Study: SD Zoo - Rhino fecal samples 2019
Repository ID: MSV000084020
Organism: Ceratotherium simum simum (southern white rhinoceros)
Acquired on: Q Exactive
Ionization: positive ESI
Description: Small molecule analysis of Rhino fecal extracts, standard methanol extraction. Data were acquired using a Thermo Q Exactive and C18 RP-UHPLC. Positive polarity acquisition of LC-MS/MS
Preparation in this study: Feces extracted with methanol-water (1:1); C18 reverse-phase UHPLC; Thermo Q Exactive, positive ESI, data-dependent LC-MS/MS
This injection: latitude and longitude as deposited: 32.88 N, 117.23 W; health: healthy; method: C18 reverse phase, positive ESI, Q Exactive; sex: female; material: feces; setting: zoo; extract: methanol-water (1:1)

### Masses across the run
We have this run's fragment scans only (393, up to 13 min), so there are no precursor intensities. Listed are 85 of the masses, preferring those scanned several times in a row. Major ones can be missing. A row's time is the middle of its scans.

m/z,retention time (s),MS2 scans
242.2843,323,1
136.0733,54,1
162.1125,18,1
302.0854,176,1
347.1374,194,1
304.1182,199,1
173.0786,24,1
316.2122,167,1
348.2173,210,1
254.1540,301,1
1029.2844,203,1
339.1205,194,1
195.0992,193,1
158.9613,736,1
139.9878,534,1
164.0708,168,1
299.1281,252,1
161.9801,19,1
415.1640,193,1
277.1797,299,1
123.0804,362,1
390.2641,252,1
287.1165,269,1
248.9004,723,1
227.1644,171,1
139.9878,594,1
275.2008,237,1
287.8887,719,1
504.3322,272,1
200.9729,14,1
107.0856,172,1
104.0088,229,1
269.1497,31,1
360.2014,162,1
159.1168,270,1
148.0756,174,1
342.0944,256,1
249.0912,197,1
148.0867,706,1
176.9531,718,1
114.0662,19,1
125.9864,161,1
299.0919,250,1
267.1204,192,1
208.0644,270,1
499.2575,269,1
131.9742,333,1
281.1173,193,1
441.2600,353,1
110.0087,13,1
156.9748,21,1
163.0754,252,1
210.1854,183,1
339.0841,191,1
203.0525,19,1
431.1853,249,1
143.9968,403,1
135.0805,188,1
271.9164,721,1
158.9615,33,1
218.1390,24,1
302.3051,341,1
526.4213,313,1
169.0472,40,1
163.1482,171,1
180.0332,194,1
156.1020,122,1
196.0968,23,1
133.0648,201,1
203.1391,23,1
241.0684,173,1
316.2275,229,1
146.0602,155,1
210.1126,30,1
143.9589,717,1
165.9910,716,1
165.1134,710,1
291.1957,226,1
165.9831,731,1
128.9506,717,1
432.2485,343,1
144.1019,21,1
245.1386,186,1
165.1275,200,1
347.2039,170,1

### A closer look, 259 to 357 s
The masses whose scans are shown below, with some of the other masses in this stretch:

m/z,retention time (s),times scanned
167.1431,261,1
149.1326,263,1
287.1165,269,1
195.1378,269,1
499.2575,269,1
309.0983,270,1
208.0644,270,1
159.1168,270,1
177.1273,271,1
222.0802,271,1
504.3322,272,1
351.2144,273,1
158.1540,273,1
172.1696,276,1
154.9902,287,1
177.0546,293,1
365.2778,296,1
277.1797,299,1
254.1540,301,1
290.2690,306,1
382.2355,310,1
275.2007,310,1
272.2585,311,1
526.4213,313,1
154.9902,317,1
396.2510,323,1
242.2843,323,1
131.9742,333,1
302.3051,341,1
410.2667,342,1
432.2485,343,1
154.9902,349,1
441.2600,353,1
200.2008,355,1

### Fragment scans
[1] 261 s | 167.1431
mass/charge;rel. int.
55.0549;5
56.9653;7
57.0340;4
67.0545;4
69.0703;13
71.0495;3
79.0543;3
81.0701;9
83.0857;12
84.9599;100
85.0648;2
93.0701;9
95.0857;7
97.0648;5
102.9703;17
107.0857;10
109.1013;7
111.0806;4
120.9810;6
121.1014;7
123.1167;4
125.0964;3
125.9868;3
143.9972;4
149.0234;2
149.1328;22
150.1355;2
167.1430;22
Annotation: Composition C11H19O+; not identified further. Some main peaks are unassigned, so the spectrum may be mixed.

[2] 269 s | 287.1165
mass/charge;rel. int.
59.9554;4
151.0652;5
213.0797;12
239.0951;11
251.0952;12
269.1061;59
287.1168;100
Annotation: Likely metal adduct ion.

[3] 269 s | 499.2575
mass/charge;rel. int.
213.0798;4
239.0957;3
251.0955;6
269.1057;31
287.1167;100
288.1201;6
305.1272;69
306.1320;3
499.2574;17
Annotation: Ion formula probably C29H36N2NaO4+. This ion alone may not settle the call.
Peaks:
  269.1057 C17H14N2Na+
  287.1167 C17H16N2NaO+
  305.1272 C17H18N2NaO2+
  499.2574 C29H36N2NaO4+ (precursor)

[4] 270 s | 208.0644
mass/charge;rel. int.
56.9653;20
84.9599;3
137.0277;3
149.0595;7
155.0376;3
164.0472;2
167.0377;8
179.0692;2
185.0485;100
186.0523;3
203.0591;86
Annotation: Reads as calcium adduct ion (CaC9H14NO2+).

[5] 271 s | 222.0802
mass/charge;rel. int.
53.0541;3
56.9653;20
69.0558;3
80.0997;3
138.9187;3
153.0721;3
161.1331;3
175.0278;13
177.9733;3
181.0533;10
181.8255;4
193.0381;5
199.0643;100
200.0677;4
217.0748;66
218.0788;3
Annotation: Reads as calcium adduct ion (CaC10H16NO2+).

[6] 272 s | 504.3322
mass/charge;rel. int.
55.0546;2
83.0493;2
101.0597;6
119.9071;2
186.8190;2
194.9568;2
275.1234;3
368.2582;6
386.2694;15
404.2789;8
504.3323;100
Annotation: Likely formula C29H45NO6 ([M+H]+, ion C29H46NO6+).
Peaks:
  55.0546 C4H7+
  83.0493 C5H7O+
  101.0597 C5H9O2+
  368.2582 C24H34NO2+
  386.2694 C24H36NO3+
  404.2789 C24H38NO4+
  504.3323 C29H46NO6+ (precursor)

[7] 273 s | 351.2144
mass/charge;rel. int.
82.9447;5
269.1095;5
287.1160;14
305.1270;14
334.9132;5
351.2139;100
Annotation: Ion formula probably C18H32NaO5+. A better scan would help confirm this.

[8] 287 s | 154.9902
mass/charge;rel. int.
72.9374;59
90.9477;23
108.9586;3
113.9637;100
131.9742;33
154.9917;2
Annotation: Likely inorganic or metal-containing ion.

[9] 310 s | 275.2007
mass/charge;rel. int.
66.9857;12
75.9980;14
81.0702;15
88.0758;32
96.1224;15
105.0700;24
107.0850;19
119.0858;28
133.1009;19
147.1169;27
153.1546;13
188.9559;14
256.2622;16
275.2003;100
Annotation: Ion formula probably C18H27O2+.
Peaks:
  81.0702 C6H9+
  105.0700 C8H9+
  107.0850 C8H11+
  119.0858 C9H11+
  133.1009 C10H13+
  147.1169 C11H15+
  275.2003 C18H27O2+ (precursor)

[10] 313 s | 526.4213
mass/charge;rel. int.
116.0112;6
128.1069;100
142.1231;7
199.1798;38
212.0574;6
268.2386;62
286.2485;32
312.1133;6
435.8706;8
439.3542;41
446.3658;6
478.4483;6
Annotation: Likely formula C29H55N3O5 ([M+H]+, ion C29H56N3O5+). Class: Fatty Acyls.
Peaks:
  128.1069 C7H14NO+
  142.1231 C8H16NO+
  199.1798 C11H23N2O+
  268.2386 C15H30N3O+
  286.2485 C15H32N3O2+
  439.3542 C25H47N2O4+ (C4H9NO lost)

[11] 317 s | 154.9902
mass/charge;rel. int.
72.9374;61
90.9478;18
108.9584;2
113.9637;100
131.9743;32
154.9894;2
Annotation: Likely inorganic or metal-containing ion.

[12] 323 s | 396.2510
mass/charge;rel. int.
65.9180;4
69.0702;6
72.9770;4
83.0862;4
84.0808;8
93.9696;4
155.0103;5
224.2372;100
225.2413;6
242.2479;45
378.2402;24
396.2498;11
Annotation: Likely formula C18H38NO6P ([M+H]+, ion C18H39NO6P+).
Peaks:
  69.0702 C5H9+
  83.0862 C6H11+
  84.0808 C5H10N+
  155.0103 C3H8O5P+
  224.2372 C15H30N+
  242.2479 C15H32NO+
  378.2402 C18H37NO5P+ (H2O lost)
  396.2498 C18H39NO6P+ (precursor)

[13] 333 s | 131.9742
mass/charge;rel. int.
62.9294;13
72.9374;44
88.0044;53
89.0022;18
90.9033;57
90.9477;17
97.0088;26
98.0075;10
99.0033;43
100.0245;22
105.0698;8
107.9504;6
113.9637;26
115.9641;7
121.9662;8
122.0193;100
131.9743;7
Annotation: Likely inorganic or metal-containing ion.

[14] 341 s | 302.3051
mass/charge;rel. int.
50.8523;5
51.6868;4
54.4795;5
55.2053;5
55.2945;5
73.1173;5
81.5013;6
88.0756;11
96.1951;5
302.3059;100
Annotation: Composition C18H40NO2+; not identified further. A better scan would help confirm this.

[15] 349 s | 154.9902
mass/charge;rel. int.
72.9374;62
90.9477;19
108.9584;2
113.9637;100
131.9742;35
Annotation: Likely inorganic or metal-containing ion.

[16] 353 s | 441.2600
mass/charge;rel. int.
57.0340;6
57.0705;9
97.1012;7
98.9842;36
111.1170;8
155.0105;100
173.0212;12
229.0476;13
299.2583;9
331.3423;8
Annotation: Tentatively the lipid LPG O-14:1 (C20H41O8P, [M+H]+).
Peaks:
  57.0340 C3H5O+
  57.0705 C4H9+
  97.1012 C7H13+
  98.9842 H4O4P+
  111.1170 C8H15+
  155.0105 C3H8O5P+
  173.0212 C3H10O6P+
  229.0476 C6H14O7P+
  299.2583 C18H35O3+

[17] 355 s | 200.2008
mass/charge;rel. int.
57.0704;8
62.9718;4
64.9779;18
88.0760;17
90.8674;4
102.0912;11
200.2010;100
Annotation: Composition C12H26NO+; not identified further.
Peaks:
  57.0704 C4H9+
  88.0760 C4H10NO+
  102.0912 C5H12NO+ (C7H14 lost)
  200.2010 C12H26NO+ (precursor)

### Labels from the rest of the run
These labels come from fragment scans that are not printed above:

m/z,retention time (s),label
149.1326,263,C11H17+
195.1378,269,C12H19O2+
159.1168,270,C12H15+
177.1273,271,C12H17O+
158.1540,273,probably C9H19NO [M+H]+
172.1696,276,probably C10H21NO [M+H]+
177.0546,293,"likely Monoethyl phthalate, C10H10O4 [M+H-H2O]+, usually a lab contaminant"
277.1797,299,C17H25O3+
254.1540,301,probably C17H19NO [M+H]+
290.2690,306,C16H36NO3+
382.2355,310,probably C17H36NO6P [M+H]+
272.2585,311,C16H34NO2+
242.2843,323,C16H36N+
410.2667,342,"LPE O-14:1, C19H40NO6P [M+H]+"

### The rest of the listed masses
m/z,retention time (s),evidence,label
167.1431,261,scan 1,probably C11H19O+ (the spectrum may be mixed)
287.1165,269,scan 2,probably a metal adduct ion
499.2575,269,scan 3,tentatively C29H36N2NaO4+
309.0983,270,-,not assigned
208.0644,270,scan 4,probably a calcium adduct ion
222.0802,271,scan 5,probably a calcium adduct ion
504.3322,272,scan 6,probably C29H45NO6 [M+H]+
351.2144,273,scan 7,tentatively C18H32NaO5+
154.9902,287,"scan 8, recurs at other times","probably an inorganic or metal-containing ion (perhaps background, or a peak's tail)"
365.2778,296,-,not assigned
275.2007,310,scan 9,tentatively C18H27O2+
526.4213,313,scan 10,probably C29H55N3O5 [M+H]+
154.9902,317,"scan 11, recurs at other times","probably an inorganic or metal-containing ion (perhaps background, or a peak's tail)"
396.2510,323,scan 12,probably C18H38NO6P [M+H]+
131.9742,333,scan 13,probably an inorganic or metal-containing ion
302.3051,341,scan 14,probably C18H40NO2+
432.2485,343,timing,probably [M+Na]+ of the molecule that gives 410.2667 (LPE O-14:1)
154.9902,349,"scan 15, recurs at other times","probably an inorganic or metal-containing ion (perhaps background, or a peak's tail)"
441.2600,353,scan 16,"tentatively LPG O-14:1, C20H41O8P [M+H]+"
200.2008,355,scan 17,C12H26NO+

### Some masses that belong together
- At 342 s, 2 masses probably come from one molecule, LPE O-14:1 (C19H40NO6P): 410.2667 [M+H]+ and 432.2485 [M+Na]+.